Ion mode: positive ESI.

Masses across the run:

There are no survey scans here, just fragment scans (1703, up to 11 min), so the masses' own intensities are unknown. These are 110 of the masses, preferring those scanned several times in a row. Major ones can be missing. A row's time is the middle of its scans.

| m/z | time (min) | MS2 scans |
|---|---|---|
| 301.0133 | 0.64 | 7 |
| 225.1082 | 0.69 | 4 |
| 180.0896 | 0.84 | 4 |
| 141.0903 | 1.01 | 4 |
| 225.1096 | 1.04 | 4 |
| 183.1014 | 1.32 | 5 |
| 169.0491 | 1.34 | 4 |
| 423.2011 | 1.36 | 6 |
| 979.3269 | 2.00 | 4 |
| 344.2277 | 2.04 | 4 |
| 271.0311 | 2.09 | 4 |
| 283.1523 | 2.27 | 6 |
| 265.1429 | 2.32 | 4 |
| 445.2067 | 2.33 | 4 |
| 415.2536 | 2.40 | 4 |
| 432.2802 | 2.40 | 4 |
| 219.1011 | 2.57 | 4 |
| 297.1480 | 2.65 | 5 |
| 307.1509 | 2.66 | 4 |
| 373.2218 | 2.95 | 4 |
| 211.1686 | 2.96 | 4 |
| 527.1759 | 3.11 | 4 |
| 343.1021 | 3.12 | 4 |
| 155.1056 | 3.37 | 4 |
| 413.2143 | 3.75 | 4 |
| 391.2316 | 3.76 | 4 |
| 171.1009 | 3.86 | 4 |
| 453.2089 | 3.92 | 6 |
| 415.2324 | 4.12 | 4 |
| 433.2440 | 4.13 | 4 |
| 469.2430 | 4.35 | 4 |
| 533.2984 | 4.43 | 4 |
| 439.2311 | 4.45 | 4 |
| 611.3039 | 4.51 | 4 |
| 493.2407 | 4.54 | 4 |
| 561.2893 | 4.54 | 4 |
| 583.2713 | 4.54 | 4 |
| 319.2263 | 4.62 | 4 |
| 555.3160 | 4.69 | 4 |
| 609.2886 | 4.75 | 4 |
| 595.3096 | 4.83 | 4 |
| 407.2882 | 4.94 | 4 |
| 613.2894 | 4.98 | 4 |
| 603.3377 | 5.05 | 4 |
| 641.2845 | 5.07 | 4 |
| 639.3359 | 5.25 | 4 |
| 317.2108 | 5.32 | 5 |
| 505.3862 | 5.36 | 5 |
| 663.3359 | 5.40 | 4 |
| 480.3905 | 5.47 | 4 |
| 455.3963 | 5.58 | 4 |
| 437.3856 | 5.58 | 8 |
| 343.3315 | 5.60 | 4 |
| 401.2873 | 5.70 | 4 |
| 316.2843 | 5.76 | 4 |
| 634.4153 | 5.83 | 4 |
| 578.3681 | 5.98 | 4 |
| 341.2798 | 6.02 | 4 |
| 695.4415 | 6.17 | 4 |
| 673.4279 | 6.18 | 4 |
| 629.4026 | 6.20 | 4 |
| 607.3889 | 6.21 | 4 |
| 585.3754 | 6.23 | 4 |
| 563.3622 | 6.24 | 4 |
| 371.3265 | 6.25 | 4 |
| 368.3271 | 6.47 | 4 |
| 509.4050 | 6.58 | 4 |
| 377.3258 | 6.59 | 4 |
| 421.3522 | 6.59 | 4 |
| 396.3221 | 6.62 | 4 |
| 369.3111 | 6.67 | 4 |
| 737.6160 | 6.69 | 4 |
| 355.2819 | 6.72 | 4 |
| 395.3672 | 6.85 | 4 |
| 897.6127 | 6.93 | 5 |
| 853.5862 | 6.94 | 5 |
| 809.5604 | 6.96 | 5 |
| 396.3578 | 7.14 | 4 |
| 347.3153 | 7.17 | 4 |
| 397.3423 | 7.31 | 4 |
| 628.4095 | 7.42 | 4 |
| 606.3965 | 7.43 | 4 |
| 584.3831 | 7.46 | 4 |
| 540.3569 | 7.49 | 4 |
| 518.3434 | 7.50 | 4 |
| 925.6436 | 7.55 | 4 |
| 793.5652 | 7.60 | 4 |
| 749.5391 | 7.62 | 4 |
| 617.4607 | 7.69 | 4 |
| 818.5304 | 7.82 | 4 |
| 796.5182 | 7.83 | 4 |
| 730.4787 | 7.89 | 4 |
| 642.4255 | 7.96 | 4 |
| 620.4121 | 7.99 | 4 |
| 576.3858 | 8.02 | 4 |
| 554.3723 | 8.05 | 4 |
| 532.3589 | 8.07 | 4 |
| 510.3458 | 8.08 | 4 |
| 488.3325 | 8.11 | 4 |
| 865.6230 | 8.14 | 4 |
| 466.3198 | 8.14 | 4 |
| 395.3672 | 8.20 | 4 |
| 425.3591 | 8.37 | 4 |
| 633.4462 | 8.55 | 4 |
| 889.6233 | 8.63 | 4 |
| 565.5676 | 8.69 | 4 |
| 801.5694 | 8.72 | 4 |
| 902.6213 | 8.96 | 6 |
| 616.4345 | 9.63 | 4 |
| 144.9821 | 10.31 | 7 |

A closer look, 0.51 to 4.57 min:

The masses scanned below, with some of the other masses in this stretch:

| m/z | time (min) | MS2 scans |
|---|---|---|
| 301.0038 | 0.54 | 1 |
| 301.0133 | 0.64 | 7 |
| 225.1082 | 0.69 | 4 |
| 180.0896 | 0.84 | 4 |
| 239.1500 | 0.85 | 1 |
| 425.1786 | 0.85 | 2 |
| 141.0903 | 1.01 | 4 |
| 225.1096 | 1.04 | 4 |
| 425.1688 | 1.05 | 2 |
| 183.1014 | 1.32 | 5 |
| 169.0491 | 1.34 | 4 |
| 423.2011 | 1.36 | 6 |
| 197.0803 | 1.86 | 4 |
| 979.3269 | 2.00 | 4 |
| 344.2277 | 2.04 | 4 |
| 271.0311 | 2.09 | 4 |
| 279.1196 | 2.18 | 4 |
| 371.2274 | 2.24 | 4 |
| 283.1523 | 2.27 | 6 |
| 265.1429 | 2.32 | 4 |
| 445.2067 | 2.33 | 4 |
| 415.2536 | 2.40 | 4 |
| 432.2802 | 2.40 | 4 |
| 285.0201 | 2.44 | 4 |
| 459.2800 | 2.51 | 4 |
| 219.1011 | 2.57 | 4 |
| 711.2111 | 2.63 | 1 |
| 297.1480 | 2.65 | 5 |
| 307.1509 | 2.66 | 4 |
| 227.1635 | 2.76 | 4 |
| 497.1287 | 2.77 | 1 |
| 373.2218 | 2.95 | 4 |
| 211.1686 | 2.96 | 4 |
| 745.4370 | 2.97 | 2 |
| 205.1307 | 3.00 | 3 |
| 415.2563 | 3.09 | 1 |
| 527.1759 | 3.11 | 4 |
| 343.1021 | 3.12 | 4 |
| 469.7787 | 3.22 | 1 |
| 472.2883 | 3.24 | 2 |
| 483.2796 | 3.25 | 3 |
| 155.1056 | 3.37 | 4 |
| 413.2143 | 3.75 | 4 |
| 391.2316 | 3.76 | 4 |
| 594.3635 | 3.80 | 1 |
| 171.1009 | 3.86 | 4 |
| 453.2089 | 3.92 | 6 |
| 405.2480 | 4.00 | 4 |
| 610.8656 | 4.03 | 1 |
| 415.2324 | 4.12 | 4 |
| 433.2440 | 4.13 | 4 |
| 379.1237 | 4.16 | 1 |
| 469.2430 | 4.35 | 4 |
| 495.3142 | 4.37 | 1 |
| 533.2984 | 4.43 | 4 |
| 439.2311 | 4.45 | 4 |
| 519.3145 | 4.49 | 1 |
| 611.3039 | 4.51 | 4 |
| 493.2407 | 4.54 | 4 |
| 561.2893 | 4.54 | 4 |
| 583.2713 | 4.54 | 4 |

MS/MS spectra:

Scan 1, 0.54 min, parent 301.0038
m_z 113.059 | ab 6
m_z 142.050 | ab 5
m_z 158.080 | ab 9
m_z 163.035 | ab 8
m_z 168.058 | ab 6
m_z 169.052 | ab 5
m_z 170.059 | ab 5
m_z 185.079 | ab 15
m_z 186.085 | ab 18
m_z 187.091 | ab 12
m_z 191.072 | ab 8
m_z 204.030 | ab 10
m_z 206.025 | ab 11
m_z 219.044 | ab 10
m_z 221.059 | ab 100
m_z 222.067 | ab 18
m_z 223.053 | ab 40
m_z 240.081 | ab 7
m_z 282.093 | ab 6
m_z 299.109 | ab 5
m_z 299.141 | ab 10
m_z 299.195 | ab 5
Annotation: No annotation.

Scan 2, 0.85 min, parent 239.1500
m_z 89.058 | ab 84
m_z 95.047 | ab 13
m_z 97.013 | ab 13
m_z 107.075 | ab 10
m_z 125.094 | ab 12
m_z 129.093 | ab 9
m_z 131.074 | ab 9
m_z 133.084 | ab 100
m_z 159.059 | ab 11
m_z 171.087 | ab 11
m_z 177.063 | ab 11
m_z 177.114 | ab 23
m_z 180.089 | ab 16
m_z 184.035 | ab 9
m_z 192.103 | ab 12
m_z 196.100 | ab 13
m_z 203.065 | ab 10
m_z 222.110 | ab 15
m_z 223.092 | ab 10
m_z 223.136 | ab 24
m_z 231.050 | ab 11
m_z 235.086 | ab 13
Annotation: Ion formula C10H23O6+; adduct and structure open. This scan alone may not settle the call.

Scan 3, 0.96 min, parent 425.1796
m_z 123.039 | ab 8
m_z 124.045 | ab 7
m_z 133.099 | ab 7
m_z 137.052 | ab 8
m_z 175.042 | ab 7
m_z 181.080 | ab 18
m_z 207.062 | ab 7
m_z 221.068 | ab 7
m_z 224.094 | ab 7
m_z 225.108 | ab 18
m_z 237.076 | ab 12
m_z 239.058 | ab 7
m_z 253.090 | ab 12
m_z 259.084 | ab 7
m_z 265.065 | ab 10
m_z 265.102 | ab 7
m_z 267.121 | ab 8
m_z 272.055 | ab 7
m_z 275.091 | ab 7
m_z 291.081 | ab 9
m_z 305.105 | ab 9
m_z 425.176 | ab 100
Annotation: Ion formula probably C19H30NaO9+. This ion alone may not settle the call.

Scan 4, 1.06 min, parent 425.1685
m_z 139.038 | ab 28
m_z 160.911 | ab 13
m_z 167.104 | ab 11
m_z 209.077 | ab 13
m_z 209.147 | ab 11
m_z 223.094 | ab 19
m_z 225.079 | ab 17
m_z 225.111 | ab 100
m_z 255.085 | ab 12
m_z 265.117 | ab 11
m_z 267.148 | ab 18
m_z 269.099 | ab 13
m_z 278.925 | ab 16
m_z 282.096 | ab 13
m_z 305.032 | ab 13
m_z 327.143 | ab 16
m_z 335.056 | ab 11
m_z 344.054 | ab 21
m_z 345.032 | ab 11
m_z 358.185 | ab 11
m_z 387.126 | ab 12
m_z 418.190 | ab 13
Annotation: No confident match or formula.

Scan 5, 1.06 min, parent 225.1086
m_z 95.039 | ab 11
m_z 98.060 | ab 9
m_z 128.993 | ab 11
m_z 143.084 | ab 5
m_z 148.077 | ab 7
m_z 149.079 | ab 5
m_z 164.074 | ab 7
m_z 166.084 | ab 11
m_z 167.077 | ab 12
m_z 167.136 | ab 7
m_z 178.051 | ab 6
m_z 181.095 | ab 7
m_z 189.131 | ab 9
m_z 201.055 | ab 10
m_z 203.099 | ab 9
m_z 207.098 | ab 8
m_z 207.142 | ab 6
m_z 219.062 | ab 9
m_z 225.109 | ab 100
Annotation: Ion formula probably C10H18NaO4+. This scan alone may not settle the call.

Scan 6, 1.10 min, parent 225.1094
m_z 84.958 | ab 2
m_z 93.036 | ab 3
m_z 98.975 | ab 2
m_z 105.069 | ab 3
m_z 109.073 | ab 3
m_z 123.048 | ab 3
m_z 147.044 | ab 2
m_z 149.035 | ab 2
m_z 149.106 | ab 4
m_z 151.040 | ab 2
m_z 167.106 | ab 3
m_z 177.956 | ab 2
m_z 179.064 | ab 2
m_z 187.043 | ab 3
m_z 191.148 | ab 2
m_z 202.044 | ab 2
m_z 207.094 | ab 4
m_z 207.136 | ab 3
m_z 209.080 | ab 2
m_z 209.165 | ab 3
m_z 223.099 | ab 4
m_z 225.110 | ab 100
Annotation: Ion formula probably C10H18NaO4+. This scan alone may not settle the call.

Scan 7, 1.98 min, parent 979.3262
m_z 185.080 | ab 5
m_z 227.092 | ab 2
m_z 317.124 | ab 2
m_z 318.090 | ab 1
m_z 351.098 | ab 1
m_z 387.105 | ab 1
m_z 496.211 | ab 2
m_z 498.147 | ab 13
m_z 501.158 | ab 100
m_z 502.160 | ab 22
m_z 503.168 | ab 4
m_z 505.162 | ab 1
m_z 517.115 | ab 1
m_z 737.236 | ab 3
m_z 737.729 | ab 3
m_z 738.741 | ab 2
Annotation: Ion formula C40H60NaO26+; adduct and structure open. Estimated probability 0.97.
Fragment ions: 185.080 C9H13O4+ | 498.147 C24H27NaO10+• | 503.168 C29H27O8+

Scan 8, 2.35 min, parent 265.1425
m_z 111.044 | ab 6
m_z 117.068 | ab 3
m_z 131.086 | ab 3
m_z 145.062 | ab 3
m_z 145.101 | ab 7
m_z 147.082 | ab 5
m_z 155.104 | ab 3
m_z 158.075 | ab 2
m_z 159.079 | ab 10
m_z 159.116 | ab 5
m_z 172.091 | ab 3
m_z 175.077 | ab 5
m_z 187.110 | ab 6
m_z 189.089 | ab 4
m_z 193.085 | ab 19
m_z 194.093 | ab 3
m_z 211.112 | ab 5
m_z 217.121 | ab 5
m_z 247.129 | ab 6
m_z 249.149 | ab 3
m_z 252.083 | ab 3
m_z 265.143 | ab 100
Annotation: Ion formula C15H21O4+; adduct and structure open. Estimated probability 1.00.
Fragment ions: 111.044 C6H7O2+ | 145.101 C11H13+ | 159.079 C11H11O+ | 159.116 C12H15+ | 187.110 C13H15O+ (C2H6O3 lost) | 189.089 C12H13O2+ (C3H8O2 lost) | 193.085 C11H13O3+ (C4H8O lost) | 194.093 C11H14O3+• | 217.121 C14H17O2+ (CH4O2 lost) | 265.143 C15H21O4+ precursor

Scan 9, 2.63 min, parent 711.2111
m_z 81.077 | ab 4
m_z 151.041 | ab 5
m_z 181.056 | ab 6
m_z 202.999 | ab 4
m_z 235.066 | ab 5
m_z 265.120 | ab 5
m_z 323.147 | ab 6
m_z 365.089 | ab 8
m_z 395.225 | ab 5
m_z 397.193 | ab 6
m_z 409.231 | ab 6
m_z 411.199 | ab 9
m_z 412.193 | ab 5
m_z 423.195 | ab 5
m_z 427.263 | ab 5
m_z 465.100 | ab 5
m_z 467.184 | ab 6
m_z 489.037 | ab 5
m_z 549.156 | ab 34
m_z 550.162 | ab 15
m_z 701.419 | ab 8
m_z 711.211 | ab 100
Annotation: Ion formula C30H40NaO18+; adduct and structure open. Estimated probability 0.95.
Fragment ions: 265.120 C16H18NaO2+ | 323.147 C17H23O6+ | 395.225 C18H35O9+ | 409.231 C24H34NaO4+ | 411.199 C21H31O8+ | 423.195 C29H27O3+ | 549.156 C24H30NaO13+ | 550.162 C24H31NaO13+• | 711.211 C30H40NaO18+ precursor
Possible structures for C30H40O18 [M+Na]+ (probability): C=CC1C(OC2OC(CO)C(O)C(O)C2O)OC=C(C(=O)O)C1CCOC(=O)c1ccc(OC2OC(CO)C(O)C(O)C2O)c(OC)c1 (0.08) | C=CC1C(OC2OC(CO)C(O)C(O)C2O)OC=C(C(=O)OC)C1COC(=O)c1ccc(OC2OC(CO)C(O)C(O)C2O)c(OC)c1 (0.04) | not listed (0.88)

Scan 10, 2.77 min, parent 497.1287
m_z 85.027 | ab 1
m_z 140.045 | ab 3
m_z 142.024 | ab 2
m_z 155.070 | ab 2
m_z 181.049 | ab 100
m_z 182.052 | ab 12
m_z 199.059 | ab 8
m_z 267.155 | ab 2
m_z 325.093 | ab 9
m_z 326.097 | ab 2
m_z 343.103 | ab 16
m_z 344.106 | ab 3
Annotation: [M+H]+ of C22H24O13; a weak lead is COc1cc(C(=O)OCC2OC(Oc3cc(C(=O)O)ccc3O)C(O)C(O)C2O)cc(OC)c1O or something close to it. Estimated probability 0.52. Class: Tannins. This scan alone may not settle the call.
Fragment ions: 181.049 C9H9O4+ | 199.059 C9H11O5+

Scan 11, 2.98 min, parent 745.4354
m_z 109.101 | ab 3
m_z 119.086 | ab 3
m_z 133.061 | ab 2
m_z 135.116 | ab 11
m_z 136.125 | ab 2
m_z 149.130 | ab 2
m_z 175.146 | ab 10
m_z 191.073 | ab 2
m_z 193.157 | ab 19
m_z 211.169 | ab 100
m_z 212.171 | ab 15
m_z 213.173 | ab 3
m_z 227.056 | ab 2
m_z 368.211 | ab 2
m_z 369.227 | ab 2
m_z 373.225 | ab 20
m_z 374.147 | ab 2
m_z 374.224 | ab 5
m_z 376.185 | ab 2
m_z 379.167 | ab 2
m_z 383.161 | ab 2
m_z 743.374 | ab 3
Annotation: Ion formula probably C38H65O14+. Estimated probability 0.88.
Fragment ions: 135.116 C10H15+ | 193.157 C13H21O+ | 211.169 C13H23O2+
Possible structures for C19H32O7 [2M+H]+ (probability): CC1=CC(=O)CC(C)(C)C1CCC(C)OC1OC(CO)C(O)C(O)C1O (0.14) | not listed (0.86)

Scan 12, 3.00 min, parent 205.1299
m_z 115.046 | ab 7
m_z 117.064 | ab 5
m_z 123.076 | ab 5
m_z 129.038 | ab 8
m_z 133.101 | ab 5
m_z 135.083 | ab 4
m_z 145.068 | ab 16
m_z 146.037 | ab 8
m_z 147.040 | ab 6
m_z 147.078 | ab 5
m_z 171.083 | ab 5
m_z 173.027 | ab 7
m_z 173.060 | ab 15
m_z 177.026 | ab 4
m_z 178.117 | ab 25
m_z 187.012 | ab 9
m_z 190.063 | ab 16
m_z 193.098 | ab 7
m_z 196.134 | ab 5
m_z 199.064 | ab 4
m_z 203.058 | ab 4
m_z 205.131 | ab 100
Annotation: Neutral losses: HCN to 178.117.

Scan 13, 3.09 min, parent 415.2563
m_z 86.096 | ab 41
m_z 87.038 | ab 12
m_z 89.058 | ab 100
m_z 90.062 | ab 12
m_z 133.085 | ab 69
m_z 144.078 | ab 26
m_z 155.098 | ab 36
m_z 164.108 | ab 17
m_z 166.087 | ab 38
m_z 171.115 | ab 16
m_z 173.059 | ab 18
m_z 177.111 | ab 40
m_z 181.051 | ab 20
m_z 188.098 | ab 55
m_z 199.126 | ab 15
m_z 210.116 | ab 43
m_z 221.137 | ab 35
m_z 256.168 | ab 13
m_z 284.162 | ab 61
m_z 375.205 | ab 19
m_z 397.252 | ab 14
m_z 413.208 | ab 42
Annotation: Likely formula C19H34N4O6 ([M+H]+, ion C19H35N4O6+). This scan alone may not settle the call. Estimated probability 0.84.
Fragment ions: 86.096 C5H12N+ | 133.085 C6H13O3+ | 173.059 C11H9O2+ | 177.111 C8H17O4+ | 221.137 C10H21O5+ | 256.168 C17H22NO+

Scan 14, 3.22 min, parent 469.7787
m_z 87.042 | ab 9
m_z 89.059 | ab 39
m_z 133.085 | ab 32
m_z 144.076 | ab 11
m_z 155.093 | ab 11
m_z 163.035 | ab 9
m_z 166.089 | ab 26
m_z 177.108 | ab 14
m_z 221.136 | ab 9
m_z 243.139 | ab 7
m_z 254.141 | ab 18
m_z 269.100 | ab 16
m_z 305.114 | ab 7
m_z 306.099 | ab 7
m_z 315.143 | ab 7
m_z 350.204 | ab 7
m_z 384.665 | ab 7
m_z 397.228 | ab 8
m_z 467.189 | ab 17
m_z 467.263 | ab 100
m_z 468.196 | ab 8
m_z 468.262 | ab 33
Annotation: Fragments with one fitting formula: 144.076 C5H10N3O2+, 89.059 C4H9O2+. Commonly read as 89.059 (polyethylene glycol unit), though other structures fit.

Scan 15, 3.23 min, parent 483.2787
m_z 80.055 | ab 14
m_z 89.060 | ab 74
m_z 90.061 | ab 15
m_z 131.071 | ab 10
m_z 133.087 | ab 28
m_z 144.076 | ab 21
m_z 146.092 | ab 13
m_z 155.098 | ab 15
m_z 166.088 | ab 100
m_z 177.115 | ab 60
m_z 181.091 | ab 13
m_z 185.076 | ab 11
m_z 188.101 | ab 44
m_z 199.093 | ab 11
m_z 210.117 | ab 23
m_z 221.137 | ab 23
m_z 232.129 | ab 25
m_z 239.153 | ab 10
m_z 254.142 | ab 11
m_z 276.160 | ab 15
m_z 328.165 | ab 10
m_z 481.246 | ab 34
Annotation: Fragments with one fitting formula: 146.092 C5H12N3O2+, 144.076 C5H10N3O2+, 89.060 C4H9O2+. Commonly read as 89.060 (polyethylene glycol unit), though other structures fit.

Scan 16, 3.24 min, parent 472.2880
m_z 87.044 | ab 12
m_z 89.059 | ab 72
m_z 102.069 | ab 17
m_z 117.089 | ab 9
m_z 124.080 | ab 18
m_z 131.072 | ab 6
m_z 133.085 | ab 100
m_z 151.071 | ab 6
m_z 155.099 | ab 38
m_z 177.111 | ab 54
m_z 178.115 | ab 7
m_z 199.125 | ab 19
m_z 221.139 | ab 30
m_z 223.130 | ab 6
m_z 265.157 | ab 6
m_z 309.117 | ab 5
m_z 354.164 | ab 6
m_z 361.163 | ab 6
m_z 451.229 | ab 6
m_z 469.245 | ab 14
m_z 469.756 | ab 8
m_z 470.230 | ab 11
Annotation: Ion formula probably C24H42NO8+. This scan alone may not settle the call. Estimated probability 0.67.
Fragment ions: 87.044 C4H7O2+ | 89.059 C4H9O2+ | 133.085 C6H13O3+ | 177.111 C8H17O4+

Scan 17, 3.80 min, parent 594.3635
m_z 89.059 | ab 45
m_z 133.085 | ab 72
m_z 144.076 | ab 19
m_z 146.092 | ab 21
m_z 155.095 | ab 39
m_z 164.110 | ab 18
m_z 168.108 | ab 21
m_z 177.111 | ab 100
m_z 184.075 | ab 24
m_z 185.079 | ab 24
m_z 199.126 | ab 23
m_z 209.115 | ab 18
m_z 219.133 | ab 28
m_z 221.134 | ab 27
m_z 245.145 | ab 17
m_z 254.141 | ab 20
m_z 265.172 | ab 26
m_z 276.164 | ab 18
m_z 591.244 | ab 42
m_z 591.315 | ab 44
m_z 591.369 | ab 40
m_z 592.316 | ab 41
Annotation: Fragments with one fitting formula: 133.085 C6H13O3+, 89.059 C4H9O2+. Commonly read as 133.085 (polyethylene glycol unit), 89.059 (polyethylene glycol unit), though other structures fit.

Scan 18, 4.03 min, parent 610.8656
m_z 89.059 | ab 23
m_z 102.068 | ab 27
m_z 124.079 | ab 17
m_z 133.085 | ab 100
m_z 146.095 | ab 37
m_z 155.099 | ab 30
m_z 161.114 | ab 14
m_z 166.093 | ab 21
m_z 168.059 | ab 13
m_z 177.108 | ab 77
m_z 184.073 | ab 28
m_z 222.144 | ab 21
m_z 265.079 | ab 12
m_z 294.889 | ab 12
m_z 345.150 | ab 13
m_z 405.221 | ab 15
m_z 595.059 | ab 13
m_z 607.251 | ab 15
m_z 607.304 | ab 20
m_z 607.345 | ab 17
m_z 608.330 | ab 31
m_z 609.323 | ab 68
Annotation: Fragments with one fitting formula: 146.095 C10H12N+, 89.059 C4H9O2+. Commonly read as 89.059 (polyethylene glycol unit), though other structures fit.

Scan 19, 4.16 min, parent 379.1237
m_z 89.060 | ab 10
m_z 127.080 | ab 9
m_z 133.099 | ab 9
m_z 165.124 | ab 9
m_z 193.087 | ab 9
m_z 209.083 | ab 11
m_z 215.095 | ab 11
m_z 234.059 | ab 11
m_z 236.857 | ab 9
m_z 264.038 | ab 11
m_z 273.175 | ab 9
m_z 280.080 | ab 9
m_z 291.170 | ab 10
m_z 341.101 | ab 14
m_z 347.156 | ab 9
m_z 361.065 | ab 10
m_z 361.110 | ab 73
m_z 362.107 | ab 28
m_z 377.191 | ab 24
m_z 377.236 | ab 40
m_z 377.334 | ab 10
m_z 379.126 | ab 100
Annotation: Fragments with one fitting formula: 89.060 C4H9O2+.

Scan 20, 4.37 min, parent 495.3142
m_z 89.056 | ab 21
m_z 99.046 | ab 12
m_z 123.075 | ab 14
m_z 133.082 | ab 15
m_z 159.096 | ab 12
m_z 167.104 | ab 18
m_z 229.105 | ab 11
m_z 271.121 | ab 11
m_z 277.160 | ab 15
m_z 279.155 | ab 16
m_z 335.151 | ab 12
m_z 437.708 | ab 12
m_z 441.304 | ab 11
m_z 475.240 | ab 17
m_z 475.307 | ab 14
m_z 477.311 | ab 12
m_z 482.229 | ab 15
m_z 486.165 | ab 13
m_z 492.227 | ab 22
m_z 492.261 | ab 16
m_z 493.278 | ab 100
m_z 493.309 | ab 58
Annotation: Neutral losses: HF to 475.307.

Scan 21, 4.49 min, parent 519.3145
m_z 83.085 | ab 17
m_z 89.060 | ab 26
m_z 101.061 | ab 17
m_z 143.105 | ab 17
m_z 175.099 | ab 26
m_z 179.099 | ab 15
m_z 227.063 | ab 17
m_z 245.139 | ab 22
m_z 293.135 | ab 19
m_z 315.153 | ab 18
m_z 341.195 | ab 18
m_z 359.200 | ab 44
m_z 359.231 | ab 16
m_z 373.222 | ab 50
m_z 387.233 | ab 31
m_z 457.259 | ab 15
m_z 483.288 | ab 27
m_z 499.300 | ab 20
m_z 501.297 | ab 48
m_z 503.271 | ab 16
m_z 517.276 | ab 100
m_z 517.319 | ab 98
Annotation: Fragments with one fitting formula: 83.085 C6H11+.

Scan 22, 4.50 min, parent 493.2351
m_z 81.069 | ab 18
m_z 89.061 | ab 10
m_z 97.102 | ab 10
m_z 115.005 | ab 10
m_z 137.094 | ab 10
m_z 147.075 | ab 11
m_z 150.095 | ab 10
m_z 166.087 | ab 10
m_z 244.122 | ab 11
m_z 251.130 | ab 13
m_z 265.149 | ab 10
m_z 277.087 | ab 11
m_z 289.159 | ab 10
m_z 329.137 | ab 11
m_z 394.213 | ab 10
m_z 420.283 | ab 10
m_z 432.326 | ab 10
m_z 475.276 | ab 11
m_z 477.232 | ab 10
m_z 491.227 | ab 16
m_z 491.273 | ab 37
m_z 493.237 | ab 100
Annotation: Fragments with one fitting formula: 147.075 C5H11N2O3+, 81.069 C6H9+.

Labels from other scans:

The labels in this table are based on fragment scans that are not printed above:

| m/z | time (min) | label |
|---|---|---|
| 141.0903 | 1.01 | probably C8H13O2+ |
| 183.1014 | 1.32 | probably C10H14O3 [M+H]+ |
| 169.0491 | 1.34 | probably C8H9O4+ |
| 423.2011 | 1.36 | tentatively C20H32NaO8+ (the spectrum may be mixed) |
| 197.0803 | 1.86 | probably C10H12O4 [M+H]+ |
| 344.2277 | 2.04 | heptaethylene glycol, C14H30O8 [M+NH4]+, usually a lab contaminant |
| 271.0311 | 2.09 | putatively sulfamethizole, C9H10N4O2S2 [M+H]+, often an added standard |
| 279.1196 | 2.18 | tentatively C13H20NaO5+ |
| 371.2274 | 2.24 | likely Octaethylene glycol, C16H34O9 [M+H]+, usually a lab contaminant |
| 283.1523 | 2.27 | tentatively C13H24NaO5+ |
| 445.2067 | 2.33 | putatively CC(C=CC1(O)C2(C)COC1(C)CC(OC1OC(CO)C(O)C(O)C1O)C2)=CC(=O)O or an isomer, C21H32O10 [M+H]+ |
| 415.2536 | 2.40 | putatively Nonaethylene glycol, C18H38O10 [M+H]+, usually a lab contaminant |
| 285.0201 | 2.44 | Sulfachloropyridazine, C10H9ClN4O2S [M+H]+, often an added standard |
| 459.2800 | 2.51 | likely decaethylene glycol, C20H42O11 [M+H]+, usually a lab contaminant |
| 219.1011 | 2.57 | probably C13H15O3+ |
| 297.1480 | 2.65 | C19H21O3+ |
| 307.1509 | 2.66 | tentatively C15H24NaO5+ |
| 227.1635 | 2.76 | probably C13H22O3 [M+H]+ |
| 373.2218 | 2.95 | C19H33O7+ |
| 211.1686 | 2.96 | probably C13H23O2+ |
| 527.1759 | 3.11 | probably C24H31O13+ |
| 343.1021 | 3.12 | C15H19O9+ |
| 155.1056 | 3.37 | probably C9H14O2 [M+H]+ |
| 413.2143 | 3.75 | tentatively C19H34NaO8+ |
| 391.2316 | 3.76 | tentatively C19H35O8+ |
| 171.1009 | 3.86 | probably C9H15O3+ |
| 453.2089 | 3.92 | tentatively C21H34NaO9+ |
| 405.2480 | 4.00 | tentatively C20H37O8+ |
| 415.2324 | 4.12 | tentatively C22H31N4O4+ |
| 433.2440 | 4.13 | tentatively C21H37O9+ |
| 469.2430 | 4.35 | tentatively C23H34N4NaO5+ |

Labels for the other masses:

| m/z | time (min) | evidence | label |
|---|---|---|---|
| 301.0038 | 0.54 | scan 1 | unlabelled |
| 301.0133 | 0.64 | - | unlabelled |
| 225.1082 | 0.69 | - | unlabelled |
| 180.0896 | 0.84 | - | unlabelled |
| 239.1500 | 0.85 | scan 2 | probably C10H23O6+ |
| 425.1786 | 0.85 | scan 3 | tentatively C19H30NaO9+ |
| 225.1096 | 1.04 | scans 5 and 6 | tentatively C10H18NaO4+ |
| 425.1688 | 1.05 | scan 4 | unlabelled |
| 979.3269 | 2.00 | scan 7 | C40H60NaO26+ |
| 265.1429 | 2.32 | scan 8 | C15H21O4+ |
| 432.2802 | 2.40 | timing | probably [M+NH4]+ of the molecule that gives 415.2536 (putatively Nonaethylene glycol), usually a lab contaminant |
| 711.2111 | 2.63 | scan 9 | C30H40NaO18+ |
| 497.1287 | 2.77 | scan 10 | tentatively COc1cc(C(=O)OCC2OC(Oc3cc(C(=O)O)ccc3O)C(O)C(O)C2O)cc(OC)c1O or an isomer, C22H24O13 [M+H]+ |
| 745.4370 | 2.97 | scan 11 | tentatively C38H65O14+ |
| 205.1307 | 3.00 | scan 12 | unlabelled |
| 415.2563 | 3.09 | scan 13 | probably C19H34N4O6 [M+H]+ |
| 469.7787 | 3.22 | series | probably a PEG-type polymer or detergent, one of a series with steps of C2H4O |
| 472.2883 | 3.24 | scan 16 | tentatively C24H42NO8+, in a PEG-type series, so probably a contaminant |
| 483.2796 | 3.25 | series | probably a PEG-type polymer or detergent, one of a series with steps of C2H4O |
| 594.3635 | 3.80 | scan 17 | unlabelled |
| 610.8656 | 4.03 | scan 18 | unlabelled |
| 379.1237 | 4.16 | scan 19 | unlabelled |
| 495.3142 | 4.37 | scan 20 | unlabelled |
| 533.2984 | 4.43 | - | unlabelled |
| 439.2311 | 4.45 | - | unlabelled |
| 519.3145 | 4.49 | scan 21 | unlabelled |
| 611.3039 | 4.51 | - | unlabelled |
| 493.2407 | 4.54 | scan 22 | unlabelled |
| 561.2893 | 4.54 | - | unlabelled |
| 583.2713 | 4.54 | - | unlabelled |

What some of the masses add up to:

- At 2.40 min, 2 masses probably come from one molecule, putatively Nonaethylene glycol (C18H38O10), usually a lab contaminant: 415.2536 [M+H]+ and 432.2802 [M+NH4]+.